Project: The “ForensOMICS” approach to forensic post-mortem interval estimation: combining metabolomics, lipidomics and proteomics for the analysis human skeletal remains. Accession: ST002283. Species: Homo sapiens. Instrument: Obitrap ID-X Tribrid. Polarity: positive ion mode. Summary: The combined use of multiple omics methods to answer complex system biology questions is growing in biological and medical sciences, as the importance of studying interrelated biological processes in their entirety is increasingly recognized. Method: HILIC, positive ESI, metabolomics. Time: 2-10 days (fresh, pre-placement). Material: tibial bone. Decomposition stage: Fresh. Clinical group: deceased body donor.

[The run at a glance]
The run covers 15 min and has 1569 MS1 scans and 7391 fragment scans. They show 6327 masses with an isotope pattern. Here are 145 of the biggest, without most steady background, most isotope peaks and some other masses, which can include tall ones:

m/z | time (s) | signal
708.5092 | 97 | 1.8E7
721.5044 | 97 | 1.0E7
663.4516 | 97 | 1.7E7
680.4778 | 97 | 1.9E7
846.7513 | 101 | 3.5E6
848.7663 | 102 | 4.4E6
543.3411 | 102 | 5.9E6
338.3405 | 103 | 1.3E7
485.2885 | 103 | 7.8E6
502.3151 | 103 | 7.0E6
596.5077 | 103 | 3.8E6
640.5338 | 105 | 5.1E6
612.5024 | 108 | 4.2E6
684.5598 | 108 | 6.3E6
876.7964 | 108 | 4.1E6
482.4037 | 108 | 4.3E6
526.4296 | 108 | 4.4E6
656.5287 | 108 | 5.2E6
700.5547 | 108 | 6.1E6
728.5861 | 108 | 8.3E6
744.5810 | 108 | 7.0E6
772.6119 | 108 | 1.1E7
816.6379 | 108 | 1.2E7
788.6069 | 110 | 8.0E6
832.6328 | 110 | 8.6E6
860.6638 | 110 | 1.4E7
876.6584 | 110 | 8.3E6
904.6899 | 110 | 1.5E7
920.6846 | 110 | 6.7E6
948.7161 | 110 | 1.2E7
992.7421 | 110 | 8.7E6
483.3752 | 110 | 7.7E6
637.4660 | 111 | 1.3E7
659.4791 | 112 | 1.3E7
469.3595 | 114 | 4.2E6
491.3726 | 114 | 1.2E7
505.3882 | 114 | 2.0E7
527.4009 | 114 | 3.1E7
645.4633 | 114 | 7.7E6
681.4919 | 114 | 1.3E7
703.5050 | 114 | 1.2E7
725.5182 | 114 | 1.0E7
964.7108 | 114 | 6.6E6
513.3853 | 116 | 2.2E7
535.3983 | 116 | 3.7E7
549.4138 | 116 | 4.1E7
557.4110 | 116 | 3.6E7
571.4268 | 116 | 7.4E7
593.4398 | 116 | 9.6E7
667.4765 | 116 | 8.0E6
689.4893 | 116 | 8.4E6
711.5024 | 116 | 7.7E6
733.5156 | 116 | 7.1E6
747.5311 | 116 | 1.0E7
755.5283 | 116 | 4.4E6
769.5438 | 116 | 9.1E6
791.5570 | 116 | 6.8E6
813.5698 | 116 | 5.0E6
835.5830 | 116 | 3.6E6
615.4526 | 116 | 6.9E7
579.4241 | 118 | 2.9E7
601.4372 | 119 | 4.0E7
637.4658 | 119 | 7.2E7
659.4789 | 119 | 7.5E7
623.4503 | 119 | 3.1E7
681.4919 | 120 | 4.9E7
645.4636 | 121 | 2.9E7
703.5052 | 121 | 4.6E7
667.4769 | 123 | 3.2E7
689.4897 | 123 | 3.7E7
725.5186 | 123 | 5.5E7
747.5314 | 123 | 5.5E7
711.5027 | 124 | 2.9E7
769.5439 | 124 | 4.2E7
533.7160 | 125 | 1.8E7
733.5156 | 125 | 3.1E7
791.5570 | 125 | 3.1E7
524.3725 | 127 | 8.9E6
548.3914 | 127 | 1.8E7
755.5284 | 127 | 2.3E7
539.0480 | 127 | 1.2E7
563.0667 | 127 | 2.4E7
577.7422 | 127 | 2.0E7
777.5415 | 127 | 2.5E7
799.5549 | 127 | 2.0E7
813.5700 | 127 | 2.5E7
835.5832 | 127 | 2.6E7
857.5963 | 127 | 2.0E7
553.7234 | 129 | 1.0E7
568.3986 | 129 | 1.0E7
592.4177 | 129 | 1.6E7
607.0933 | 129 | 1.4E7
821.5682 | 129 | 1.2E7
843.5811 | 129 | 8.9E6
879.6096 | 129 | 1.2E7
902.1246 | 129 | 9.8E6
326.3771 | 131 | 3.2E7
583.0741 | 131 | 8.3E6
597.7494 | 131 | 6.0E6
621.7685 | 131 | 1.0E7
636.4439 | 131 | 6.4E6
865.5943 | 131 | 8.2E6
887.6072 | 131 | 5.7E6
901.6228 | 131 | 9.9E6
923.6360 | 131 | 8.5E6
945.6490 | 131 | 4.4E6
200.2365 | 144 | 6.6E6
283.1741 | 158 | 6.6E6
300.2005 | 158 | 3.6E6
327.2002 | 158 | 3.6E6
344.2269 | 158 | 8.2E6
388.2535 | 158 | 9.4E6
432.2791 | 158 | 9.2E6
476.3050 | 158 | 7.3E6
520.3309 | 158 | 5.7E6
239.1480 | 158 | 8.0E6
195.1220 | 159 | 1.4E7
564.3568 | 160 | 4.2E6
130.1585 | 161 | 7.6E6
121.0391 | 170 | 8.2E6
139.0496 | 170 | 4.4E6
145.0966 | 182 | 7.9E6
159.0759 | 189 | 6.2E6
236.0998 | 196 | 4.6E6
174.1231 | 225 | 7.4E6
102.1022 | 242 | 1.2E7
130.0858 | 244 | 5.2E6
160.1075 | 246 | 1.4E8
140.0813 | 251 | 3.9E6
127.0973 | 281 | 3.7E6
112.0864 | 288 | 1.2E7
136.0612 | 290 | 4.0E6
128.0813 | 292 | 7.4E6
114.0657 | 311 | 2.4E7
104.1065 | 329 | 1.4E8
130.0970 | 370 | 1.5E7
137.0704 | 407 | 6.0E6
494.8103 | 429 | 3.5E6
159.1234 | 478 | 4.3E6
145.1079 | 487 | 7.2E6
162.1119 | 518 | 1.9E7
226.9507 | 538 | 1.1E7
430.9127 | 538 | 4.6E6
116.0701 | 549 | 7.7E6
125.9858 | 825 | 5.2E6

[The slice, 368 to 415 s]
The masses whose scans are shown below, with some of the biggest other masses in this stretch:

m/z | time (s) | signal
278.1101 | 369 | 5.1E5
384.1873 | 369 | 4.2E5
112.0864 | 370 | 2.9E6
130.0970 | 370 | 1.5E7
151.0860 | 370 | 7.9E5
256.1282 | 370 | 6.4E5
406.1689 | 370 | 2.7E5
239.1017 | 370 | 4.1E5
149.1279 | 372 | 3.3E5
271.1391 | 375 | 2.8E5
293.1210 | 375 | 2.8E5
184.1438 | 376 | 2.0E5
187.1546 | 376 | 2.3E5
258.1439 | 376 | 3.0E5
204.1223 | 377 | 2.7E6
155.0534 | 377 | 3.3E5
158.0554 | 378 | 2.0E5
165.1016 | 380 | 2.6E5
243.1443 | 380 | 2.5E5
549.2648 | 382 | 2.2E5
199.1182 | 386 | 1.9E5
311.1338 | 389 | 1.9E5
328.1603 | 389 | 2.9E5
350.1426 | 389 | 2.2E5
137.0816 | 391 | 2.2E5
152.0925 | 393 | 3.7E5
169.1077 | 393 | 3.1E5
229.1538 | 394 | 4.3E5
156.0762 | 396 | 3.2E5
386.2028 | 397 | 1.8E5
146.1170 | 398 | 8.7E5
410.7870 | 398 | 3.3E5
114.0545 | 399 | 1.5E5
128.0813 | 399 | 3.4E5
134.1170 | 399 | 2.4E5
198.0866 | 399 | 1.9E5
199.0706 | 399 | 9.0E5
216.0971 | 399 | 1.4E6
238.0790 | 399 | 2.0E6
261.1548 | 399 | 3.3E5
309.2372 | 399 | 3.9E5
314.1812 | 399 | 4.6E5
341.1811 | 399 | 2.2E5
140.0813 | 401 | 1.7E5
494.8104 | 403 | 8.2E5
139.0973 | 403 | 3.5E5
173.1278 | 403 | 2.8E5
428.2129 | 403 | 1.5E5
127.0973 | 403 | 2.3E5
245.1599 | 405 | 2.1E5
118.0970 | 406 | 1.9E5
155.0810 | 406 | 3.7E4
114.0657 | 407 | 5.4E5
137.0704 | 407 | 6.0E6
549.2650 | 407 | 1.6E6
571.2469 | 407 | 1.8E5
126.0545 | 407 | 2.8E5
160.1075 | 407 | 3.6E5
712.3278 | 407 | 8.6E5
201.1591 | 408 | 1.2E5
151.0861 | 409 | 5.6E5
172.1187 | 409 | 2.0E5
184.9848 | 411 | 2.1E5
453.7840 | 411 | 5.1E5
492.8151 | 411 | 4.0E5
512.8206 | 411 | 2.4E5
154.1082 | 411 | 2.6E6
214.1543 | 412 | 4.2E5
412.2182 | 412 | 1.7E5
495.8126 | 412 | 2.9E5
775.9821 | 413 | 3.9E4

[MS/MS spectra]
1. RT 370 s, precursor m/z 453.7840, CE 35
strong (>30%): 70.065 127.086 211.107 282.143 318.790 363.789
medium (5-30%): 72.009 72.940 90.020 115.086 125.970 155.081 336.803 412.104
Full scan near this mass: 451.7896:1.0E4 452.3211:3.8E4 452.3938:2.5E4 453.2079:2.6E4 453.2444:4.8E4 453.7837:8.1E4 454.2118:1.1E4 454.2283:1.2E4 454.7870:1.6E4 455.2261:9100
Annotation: Likely inorganic or metal-containing ion. This scan alone may not settle the call. The spectrum may be mixed.

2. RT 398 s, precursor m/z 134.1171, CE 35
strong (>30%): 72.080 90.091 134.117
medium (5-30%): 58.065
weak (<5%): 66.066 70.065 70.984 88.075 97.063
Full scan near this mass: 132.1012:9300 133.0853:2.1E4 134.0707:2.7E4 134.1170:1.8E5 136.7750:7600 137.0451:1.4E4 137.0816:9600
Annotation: Composition C6H16NO2+; not identified further.
Peaks: 58.065 C3H8N+ loss of C3H8O2; 70.065 C4H8N+; 72.080 C4H10N+ loss of C2H6O2; 88.075 C4H10NO+ loss of C2H6O; 90.091 C4H12NO+ loss of C2H4O; 134.117 C6H16NO2+ (precursor)
Possible structures (probability): bis(2-hydroxyethyl)-dimethylazanium, C[N+](C)(CCO)CCO as [M]+, p=46%; Ethyl diethanolamine, CCN(CCO)CCO as [M+H]+, p=3%; not listed, p=51%

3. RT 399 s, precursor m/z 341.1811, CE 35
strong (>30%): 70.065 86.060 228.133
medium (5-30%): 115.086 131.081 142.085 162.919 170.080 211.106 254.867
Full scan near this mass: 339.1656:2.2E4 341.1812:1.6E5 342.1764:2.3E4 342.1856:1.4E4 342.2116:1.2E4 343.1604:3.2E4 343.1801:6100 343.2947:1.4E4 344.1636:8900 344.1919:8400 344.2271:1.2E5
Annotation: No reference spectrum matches. Candidate ion formulas, none certain: C15H25N4O5+, score 0.50.

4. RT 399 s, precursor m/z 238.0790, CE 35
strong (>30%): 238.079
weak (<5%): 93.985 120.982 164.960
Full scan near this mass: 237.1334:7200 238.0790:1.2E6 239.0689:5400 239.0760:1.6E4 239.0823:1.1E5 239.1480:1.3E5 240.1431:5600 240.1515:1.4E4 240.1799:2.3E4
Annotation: Composition C8H13N3NaO4+; not identified further. Another ion of the same compound would help confirm this.

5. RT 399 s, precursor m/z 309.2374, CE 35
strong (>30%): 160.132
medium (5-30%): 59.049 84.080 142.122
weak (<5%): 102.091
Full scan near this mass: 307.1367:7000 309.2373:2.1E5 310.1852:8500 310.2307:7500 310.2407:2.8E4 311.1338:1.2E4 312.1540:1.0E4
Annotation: Likely formula C14H32N2O5 ([M+H]+, ion C14H33N2O5+).
Peaks: 59.049 C3H7O+; 84.080 C5H10N+; 102.091 C5H12NO+; 142.122 C8H16NO+; 160.132 C8H18NO2+ loss of C6H15NO3
Possible structures for C14H32N2O5 [M+H]+ (probability): CC(O)CN(CC[N+]([O-])(CC(C)O)CC(C)O)CC(C)O (in silico), p=12%; CC(O)CN(CCN(CC(C)O)CC(O)CO)CC(C)O (in silico), p=6%; not listed, p=82%

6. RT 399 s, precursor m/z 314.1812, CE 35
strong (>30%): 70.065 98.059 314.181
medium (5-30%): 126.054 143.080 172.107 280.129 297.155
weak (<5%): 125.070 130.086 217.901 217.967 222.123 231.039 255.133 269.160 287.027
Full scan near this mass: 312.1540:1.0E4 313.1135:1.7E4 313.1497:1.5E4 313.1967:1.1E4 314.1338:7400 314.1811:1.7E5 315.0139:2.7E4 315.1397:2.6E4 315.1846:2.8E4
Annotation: Likely formula C13H23N5O4 ([M+H]+, ion C13H24N5O4+).
Peaks: 70.065 C4H8N+; 98.059 C5H8NO+; 125.070 C6H9N2O+ loss of C7H15N3O3; 126.054 C6H8NO2+ loss of C7H16N4O2; 130.086 C6H12NO2+ loss of C7H12N4O2; 143.080 C6H11N2O2+ loss of C7H13N3O2; 172.107 C7H14N3O2+ loss of C6H10N2O2; 222.123 C11H16N3O2+ loss of C2H8N2O2; 255.133 C12H19N2O4+ loss of CH5N3; 269.160 C12H21N4O3+ loss of CH3NO; 297.155 C13H21N4O4+ loss of NH3; 314.181 C13H24N5O4+ (precursor)
Possible structures for C13H23N5O4 [M+H]+ (probability): COC(=O)C(CCCN=C(N)N)NC(=O)C1CCCN1C=O (in silico), p=15%; not listed, p=85%

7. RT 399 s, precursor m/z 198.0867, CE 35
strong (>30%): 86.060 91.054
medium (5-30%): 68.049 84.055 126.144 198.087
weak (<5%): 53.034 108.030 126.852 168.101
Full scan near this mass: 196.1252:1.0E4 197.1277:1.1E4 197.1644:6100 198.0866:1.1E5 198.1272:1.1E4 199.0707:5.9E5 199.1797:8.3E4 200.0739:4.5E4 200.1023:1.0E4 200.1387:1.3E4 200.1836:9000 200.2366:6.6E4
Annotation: Likely formula C8H11N3O3 ([M+H]+, ion C8H12N3O3+).
Peaks: 68.049 C4H6N+ loss of C4H6N2O3; 84.055 C3H6N3+ loss of C5H6O3; 86.060 C4H8NO+ loss of C4H4N2O2; 91.054 C7H7+ loss of CH5N3O3; 198.087 C8H12N3O3+ (precursor)
Possible structures for C8H11N3O3 [M+H]+ (probability): 4-hydroxy-N-(1,2-oxazol-4-yl)pyrrolidine-2-carboxamide, O=C(Nc1cnoc1)C1CC(O)CN1, p=10%; 4-hydroxy-N-(1,2-oxazol-3-yl)pyrrolidine-2-carboxamide, O=C(Nc1ccon1)C1CC(O)CN1, p=7%; Cc1noc(C2CC(O)CN2C=O)n1 (in silico), p=4%; not listed, p=79%

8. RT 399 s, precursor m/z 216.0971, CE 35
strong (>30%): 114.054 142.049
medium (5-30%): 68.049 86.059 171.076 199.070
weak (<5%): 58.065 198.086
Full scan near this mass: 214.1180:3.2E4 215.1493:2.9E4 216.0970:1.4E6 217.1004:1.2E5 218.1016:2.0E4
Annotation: Likely formula C8H13N3O4 ([M+H]+, ion C8H14N3O4+).
Peaks: 58.065 C3H8N+ loss of C5H6N2O4; 68.049 C4H6N+ loss of C4H8N2O4; 86.059 C4H8NO+ loss of C4H6N2O3; 114.054 C5H8NO2+ loss of C3H6N2O2; 142.049 C6H8NO3+ loss of C2H6N2O; 171.076 C7H11N2O3+ loss of CH3NO; 198.086 C8H12N3O3+ loss of H2O; 199.070 C8H11N2O4+ loss of NH3
Possible structures for C8H13N3O4 [M+H]+ (probability): NC(=O)CNC(=O)C1CC(O)CN1C=O (in silico), p=12%; NC(=O)CNC(=O)CN1CC(O)CC1=O, p=4%; not listed, p=84%

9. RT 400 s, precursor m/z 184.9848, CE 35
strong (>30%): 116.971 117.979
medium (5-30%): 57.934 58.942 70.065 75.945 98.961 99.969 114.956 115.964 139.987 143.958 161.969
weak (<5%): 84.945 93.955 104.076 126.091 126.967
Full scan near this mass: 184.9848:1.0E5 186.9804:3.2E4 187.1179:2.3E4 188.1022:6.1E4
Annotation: Likely inorganic or metal-containing ion.

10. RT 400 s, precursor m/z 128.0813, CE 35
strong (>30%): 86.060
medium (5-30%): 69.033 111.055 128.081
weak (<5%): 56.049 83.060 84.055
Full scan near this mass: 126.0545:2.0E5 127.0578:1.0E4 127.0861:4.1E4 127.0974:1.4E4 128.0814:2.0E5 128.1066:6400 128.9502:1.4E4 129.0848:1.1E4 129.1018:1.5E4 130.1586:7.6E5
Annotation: Composition C5H10N3O+; not identified further.
Peaks: 56.049 C3H6N+ loss of C2H4N2O; 69.033 C4H5O+ loss of CH5N3; 86.060 C4H8NO+ loss of CH2N2; 111.055 C5H7N2O+ loss of NH3; 128.081 C5H10N3O+ (precursor)
Possible structures (probability): 4-guanidinobutanoic acid, NC(N)=NCCCC(=O)O as [M+H-H2O]+, p=7%; NC1=NCCCC(=O)N1 as [M+H]+ (in silico), p=4%; not listed, p=89%

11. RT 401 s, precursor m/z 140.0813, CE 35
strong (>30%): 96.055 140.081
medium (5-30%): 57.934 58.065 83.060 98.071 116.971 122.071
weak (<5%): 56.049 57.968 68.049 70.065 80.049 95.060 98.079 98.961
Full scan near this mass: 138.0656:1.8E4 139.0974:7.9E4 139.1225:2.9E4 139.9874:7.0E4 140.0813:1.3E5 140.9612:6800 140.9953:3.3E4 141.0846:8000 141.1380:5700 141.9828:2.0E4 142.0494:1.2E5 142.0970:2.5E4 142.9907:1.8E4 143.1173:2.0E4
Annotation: Likely formula C6H9N3O ([M+H]+, ion C6H10N3O+).
Peaks: 56.049 C3H6N+ loss of C3H4N2O; 58.065 C3H8N+ loss of C3H2N2O; 68.049 C4H6N+ loss of C2H4N2O; 70.065 C4H8N+ loss of C2H2N2O; 80.049 C5H6N+ loss of CH4N2O; 83.060 C4H7N2+ loss of C2H3NO; 95.060 C5H7N2+ loss of CH3NO; 96.055 C4H6N3+ loss of C2H4O; 98.071 C4H8N3+ loss of C2H2O; 122.071 C6H8N3+ loss of H2O; 140.081 C6H10N3O+ (precursor)
Possible structures for C6H9N3O [M+H]+ (probability): 1-(2-amino-1H-imidazol-5-yl)propan-2-one, CC(=O)Cc1cnc(N)[nH]1, p=21%; not listed, p=79%

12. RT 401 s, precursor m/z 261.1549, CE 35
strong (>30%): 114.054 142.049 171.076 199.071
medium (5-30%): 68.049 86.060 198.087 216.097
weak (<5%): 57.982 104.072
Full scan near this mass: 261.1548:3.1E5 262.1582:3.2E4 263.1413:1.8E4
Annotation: Best ion formula, uncertain: C10H21N4O4+.
Peaks: 68.049 C4H6N+ loss of C6H15N3O4; 86.060 C4H8NO+ loss of C6H13N3O3; 114.054 C5H8NO2+ loss of C5H13N3O2; 142.049 C6H8NO3+ loss of C4H13N3O; 171.076 C7H11N2O3+ loss of C3H10N2O; 198.087 C8H12N3O3+; 216.097 C8H14N3O4+ loss of C2H7N

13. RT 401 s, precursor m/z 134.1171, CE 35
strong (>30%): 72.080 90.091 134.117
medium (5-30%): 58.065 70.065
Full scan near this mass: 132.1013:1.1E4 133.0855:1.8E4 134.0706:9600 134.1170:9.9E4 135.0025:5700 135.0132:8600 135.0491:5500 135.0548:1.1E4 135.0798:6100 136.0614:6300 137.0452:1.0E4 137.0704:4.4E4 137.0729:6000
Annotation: Composition C6H16NO2+; not identified further. Likely class: Organonitrogen compounds.
Peaks: 58.065 C3H8N+ loss of C3H8O2; 70.065 C4H8N+; 72.080 C4H10N+ loss of C2H6O2; 90.091 C4H12NO+ loss of C2H4O; 134.117 C6H16NO2+ (precursor)
Possible structures (probability): bis(2-hydroxyethyl)-dimethylazanium, C[N+](C)(CCO)CCO as [M]+, p=46%; Ethyl diethanolamine, CCN(CCO)CCO as [M+H]+, p=3%; not listed, p=51%

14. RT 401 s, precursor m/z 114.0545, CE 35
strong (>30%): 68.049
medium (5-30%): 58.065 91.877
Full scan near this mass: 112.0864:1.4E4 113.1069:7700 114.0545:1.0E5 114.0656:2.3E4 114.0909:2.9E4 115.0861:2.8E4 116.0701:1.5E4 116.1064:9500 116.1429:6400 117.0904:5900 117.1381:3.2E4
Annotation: Composition C5H8NO2+; not identified further.
Peaks: 58.065 C3H8N+ loss of C2O2; 68.049 C4H6N+ loss of CH2O2
Possible structures for C5H7NO2 [M+H]+ (probability): 4-methylideneazetidine-2-carboxylic acid, C=C1CC(C(=O)O)N1, p=7%; 2,5-Dihydro-1H-pyrrole-2-carboxylic acid, O=C(O)C1C=CCN1, p=5%; Propargylglycine, C#CCC(N)C(=O)O, p=3%; not listed, p=85%

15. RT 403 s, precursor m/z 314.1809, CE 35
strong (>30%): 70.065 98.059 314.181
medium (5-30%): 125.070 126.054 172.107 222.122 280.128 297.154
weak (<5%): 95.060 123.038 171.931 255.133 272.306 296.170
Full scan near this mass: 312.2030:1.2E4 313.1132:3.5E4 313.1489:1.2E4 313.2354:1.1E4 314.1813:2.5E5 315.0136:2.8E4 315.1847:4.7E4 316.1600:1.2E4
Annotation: Likely formula C13H23N5O4 ([M+H]+, ion C13H24N5O4+).
Peaks: 70.065 C4H8N+; 95.060 C5H7N2+; 98.059 C5H8NO+; 125.070 C6H9N2O+ loss of C7H15N3O3; 126.054 C6H8NO2+ loss of C7H16N4O2; 172.107 C7H14N3O2+ loss of C6H10N2O2; 222.122 C11H16N3O2+ loss of C2H8N2O2; 255.133 C12H19N2O4+ loss of CH5N3; 296.170 C13H22N5O3+ loss of H2O; 297.154 C13H21N4O4+ loss of NH3; 314.181 C13H24N5O4+ (precursor)
Possible structures for C13H23N5O4 [M+H]+ (probability): COC(=O)C(CCCN=C(N)N)NC(=O)C1CCCN1C=O (in silico), p=15%; not listed, p=85%

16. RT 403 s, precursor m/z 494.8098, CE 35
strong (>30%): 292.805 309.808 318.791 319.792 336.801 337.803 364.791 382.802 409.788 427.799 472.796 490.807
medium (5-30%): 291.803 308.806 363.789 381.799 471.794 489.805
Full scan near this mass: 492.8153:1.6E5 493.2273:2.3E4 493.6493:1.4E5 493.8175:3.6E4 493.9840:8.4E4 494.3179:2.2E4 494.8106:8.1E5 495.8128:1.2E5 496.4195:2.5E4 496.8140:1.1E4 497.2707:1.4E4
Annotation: Likely inorganic or metal-containing ion.

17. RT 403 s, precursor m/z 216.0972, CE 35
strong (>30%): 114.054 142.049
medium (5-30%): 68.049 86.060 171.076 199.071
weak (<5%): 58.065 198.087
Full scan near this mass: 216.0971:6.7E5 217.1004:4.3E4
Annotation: Likely formula C8H13N3O4 ([M+H]+, ion C8H14N3O4+).
Peaks: 68.049 C4H6N+ loss of C4H8N2O4; 86.060 C4H8NO+ loss of C4H6N2O3; 114.054 C5H8NO2+ loss of C3H6N2O2; 142.049 C6H8NO3+ loss of C2H6N2O; 171.076 C7H11N2O3+ loss of CH3NO; 199.071 C8H11N2O4+ loss of NH3
Possible structures for C8H13N3O4 [M+H]+ (probability): NC(=O)CNC(=O)C1CC(O)CN1C=O (in silico), p=12%; NC(=O)CNC(=O)CN1CC(O)CC1=O, p=4%; not listed, p=84%

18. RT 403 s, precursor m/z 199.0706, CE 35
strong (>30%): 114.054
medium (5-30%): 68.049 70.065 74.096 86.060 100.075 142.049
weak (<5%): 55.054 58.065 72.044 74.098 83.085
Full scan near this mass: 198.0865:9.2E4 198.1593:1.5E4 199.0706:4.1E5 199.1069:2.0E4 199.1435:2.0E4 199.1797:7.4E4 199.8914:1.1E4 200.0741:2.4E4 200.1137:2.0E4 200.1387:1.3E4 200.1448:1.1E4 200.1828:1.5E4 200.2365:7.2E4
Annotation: Elutes with scan 8, and the two masses fit one molecule, C8H13N3O4, as [M+H]+ there and [M+H-NH3]+ here. The ion is then C8H11N2O4+.
Peaks: 68.049 C4H6N+ loss of C4H5NO4; 70.065 C4H8N+ loss of C4H3NO4; 86.060 C4H8NO+ loss of C4H3NO3; 100.075 C5H10NO+ loss of C3HNO3; 114.054 C5H8NO2+ loss of C3H3NO2; 142.049 C6H8NO3+ loss of C2H3NO

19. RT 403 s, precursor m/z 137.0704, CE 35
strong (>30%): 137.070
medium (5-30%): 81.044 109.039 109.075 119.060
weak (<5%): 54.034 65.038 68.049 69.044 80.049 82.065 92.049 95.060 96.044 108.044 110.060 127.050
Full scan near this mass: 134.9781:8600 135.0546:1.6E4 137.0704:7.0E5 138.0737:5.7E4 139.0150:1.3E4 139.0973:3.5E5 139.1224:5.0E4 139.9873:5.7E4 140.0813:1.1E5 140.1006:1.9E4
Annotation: Composition C7H9N2O+; not identified further.
Peaks: 54.034 C3H4N+ loss of C4H5NO; 65.038 C5H5+ loss of C2H4N2O; 68.049 C4H6N+ loss of C3H3NO; 69.044 C3H5N2+ loss of C4H4O; 80.049 C5H6N+ loss of C2H3NO; 81.044 C4H5N2+ loss of C3H4O; 82.065 C5H8N+ loss of C2HNO; 92.049 C6H6N+ loss of CH3NO; 95.060 C5H7N2+ loss of C2H2O; 96.044 C5H6NO+ loss of C2H3N; 108.044 C6H6NO+ loss of CH3N; 109.039 C5H5N2O+ loss of C2H4; 109.075 C6H9N2+ loss of CO; 110.060 C6H8NO+ loss of HCN; 119.060 C7H7N2+ loss of H2O; 137.070 C7H9N2O+ (precursor)

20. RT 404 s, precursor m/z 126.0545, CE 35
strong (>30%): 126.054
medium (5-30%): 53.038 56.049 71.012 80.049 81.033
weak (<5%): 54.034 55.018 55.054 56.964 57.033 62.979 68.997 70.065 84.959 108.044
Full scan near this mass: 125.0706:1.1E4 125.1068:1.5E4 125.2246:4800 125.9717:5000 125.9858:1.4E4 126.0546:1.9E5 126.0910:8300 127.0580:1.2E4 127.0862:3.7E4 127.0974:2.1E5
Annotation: Composition C6H8NO2+; not identified further. Possibly formed in the source.
Peaks: 53.038 C4H5+ loss of C2H3NO2; 54.034 C3H4N+ loss of C3H4O2; 55.018 C3H3O+ loss of C3H5NO; 55.054 C4H7+ loss of C2HNO2; 56.049 C3H6N+ loss of C3H2O2; 57.033 C3H5O+ loss of C3H3NO; 68.997 C3HO2+ loss of C3H7N; 70.065 C4H8N+ loss of C2O2; 71.012 C3H3O2+ loss of C3H5N; 80.049 C5H6N+ loss of CH2O2; 81.033 C5H5O+ loss of CH3NO; 108.044 C6H6NO+ loss of H2O; 126.054 C6H8NO2+ (precursor)

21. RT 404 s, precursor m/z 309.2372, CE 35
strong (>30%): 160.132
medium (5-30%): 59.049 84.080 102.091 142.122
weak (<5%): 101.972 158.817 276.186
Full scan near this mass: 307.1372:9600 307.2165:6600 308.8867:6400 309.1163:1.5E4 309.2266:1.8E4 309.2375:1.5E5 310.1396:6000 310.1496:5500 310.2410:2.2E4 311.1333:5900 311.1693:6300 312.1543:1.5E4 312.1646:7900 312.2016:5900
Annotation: Likely formula C14H32N2O5 ([M+H]+, ion C14H33N2O5+).
Peaks: 59.049 C3H7O+; 84.080 C5H10N+; 102.091 C5H12NO+; 142.122 C8H16NO+; 160.132 C8H18NO2+ loss of C6H15NO3
Possible structures for C14H32N2O5 [M+H]+ (probability): CC(O)CN(CC[N+]([O-])(CC(C)O)CC(C)O)CC(C)O (in silico), p=12%; CC(O)CN(CCN(CC(C)O)CC(O)CO)CC(C)O (in silico), p=6%; not listed, p=82%

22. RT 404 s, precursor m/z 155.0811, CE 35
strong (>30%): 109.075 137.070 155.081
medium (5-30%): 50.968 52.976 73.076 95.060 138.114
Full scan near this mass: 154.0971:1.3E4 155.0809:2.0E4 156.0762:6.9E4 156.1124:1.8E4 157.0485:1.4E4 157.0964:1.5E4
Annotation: Likely formula C7H10N2O2 ([M+H]+, ion C7H11N2O2+).
Peaks: 73.076 C3H9N2+ loss of C4H2O2; 95.060 C5H7N2+ loss of C2H4O2; 109.075 C6H9N2+ loss of CH2O2; 137.070 C7H9N2O+ loss of H2O; 155.081 C7H11N2O2+ (precursor)
Possible structures for C7H10N2O2 [M+H]+ (probability): 3-(1H-imidazol-4-yl)-2-methylpropanoic acid, CC(Cc1c[nH]cn1)C(=O)O, p=32%; not listed, p=68%

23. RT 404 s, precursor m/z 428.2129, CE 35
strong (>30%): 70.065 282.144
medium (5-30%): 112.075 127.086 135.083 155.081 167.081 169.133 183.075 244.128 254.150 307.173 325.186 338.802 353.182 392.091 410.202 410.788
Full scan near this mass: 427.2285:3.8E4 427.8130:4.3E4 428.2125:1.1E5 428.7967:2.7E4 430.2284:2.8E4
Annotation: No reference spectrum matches. No formula scored well. Losses from the precursor: H2O to 410.202.

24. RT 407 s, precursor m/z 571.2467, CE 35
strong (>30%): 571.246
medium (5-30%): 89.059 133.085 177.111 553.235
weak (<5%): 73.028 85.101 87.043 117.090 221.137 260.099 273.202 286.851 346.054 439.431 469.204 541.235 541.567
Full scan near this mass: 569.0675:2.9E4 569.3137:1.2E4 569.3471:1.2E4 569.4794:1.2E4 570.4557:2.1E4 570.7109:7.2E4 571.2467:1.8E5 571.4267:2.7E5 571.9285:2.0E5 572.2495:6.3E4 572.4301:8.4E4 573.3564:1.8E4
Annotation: Best ion formula, uncertain: C25H36N6NaO8+. The spectrum may be mixed.
Peaks: 73.028 C3H5O2+; 85.101 C6H13+; 87.043 C4H7O2+; 89.059 C4H9O2+; 117.090 C6H13O2+; 133.085 C6H13O3+; 177.111 C8H17O4+; 260.099 C11H15N3NaO3+; 273.202 C11H25N6O2+; 346.054 C16H12NO8+; 469.204 C22H30N4NaO6+ loss of C3H6N2O2; 541.235 C24H34N6NaO7+ loss of CH2O; 553.235 C25H34N6NaO7+ loss of H2O; 571.246 C25H36N6NaO8+ (precursor)

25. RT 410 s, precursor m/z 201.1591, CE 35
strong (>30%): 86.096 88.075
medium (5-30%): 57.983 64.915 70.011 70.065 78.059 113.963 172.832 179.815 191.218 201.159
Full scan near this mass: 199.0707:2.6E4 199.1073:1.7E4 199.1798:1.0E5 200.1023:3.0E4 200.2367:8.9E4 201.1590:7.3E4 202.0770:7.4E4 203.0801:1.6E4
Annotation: Best ion formula, uncertain: C10H21N2O2+. Another ion of the same compound would help confirm this.
Peaks: 70.065 C4H8N+ loss of C6H13NO2; 86.096 C5H12N+ loss of C5H9NO2; 88.075 C4H10NO+ loss of C6H11NO; 201.159 C10H21N2O2+ (precursor)

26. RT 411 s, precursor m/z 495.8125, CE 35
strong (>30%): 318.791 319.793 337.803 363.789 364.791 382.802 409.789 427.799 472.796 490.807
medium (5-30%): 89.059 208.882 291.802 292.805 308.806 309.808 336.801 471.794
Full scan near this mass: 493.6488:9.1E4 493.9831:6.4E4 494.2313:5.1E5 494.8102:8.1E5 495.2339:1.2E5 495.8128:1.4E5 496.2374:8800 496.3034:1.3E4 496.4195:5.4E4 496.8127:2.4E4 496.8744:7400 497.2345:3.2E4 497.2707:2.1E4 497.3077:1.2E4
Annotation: Likely inorganic or metal-containing ion. The spectrum may be mixed.

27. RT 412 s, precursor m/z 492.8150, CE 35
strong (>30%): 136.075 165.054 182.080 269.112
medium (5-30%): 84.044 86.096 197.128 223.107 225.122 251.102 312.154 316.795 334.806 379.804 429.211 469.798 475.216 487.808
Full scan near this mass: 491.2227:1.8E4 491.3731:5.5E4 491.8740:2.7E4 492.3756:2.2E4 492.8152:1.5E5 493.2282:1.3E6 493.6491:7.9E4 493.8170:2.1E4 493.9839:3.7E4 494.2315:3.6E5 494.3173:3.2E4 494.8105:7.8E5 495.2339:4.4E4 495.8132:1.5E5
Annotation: Likely inorganic or metal-containing ion. This scan alone may not settle the call. The spectrum may be mixed.

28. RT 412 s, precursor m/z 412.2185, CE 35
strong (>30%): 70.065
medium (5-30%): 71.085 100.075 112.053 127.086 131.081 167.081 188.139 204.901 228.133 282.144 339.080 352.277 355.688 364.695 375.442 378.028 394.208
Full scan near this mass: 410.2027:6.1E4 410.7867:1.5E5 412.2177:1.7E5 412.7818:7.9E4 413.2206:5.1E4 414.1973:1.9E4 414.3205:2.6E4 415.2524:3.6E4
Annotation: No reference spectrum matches. No formula scored well. Losses from the precursor: H2O to 394.208.

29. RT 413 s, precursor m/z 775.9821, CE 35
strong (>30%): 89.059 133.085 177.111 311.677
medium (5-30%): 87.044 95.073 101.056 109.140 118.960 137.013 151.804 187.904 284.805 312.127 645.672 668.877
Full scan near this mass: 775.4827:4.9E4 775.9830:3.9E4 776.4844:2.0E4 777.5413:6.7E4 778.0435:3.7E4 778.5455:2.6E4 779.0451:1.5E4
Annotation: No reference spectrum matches. No formula scored well. The spectrum may be mixed.

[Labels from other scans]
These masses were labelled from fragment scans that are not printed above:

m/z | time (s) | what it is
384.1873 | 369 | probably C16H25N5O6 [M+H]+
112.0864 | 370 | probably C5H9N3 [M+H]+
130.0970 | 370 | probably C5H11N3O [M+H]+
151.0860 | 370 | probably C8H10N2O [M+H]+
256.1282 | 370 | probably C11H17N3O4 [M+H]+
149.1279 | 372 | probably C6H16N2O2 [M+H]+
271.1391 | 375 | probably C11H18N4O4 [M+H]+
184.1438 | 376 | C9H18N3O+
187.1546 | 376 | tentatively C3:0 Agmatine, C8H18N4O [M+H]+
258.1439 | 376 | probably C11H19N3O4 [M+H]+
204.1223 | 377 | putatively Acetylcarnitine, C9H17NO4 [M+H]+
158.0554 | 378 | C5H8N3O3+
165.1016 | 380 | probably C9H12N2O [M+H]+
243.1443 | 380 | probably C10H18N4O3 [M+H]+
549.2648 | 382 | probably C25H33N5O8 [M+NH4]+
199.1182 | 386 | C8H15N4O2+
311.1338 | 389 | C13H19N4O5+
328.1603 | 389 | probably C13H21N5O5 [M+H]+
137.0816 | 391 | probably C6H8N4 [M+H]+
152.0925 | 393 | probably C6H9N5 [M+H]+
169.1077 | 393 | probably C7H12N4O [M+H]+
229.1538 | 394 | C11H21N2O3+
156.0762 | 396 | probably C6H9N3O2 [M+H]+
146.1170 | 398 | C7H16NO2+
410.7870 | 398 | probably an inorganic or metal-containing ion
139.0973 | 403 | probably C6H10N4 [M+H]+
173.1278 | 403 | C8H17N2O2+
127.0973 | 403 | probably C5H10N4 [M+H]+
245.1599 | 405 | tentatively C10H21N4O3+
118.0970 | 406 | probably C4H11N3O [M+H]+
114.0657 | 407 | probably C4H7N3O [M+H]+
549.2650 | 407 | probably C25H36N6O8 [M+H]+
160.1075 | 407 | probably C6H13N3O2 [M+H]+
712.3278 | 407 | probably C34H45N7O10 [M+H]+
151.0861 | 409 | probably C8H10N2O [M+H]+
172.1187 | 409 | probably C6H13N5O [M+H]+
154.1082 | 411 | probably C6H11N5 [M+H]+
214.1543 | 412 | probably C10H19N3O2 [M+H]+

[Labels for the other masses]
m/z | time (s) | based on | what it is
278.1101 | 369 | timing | probably [M+Na]+ of the molecule that gives 256.1282 (C11H17N3O4)
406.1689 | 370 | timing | probably [M+Na]+ of the molecule that gives 384.1873 (C16H25N5O6)
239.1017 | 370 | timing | probably [M+H-NH3]+ of the molecule that gives 256.1282 (C11H17N3O4)
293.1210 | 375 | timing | probably [M+Na]+ of the molecule that gives 271.1391 (C11H18N4O4)
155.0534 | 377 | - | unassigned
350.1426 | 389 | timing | probably [M+Na]+ of the molecule that gives 328.1603 (C13H21N5O5)
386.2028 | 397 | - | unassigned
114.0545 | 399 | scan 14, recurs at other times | C5H8NO2+ (perhaps background, or a peak's tail)
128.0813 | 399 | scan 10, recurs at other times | C5H10N3O+ (perhaps background, or a peak's tail)
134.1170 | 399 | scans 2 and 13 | C6H16NO2+
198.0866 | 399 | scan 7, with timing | probably [M+H-H2O]+ of the molecule that gives 216.0971 (C8H13N3O4)
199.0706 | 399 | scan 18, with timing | probably [M+H-NH3]+ of the molecule that gives 216.0971 (C8H13N3O4)
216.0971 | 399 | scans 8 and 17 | probably C8H13N3O4 [M+H]+
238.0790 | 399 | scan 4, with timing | probably [M+Na]+ of the molecule that gives 216.0971 (C8H13N3O4)
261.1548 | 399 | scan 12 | tentatively C10H21N4O4+
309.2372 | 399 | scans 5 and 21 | probably C14H32N2O5 [M+H]+
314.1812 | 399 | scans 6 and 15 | probably C13H23N5O4 [M+H]+
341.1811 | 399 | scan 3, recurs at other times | unassigned (perhaps background, or a peak's tail)
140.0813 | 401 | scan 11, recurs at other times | probably C6H9N3O [M+H]+ (perhaps background, or a peak's tail)
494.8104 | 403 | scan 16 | probably an inorganic or metal-containing ion
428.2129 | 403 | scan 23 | unassigned
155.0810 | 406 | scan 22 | probably C7H10N2O2 [M+H]+
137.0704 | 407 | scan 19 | C7H9N2O+
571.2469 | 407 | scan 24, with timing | probably [M+Na]+ of the molecule that gives 549.2650 (C25H36N6O8)
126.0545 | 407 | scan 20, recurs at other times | C6H8NO2+ (perhaps background, or a peak's tail)
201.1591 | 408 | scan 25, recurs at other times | tentatively C10H21N2O2+ (perhaps background, or a peak's tail)
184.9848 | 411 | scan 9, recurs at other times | probably an inorganic or metal-containing ion (perhaps background, or a peak's tail)
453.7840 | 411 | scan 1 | probably an inorganic or metal-containing ion
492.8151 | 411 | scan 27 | probably an inorganic or metal-containing ion
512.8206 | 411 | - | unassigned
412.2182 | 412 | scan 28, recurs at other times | unassigned (perhaps background, or a peak's tail)
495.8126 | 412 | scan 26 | probably an inorganic or metal-containing ion
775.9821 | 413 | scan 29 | unassigned

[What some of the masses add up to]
- At 369 s, 2 masses probably come from one molecule, C16H25N5O6: 384.1873 [M+H]+ and 406.1689 [M+Na]+.
- At 370 s, 3 masses probably come from one molecule, C11H17N3O4: 256.1282 [M+H]+, 278.1101 [M+Na]+ and 239.1017 [M+H-NH3]+.
- At 375 s, 2 masses probably come from one molecule, C11H18N4O4: 271.1391 [M+H]+ and 293.1210 [M+Na]+.
- At 389 s, 2 masses probably come from one molecule, C13H21N5O5: 328.1603 [M+H]+ and 350.1426 [M+Na]+.
- At 399 s, 4 masses probably come from one molecule, C8H13N3O4: 216.0971 [M+H]+, 238.0790 [M+Na]+, 198.0866 [M+H-H2O]+ and 199.0706 [M+H-NH3]+.
- At 407 s, 2 masses probably come from one molecule, C25H36N6O8: 549.2650 [M+H]+ and 571.2469 [M+Na]+.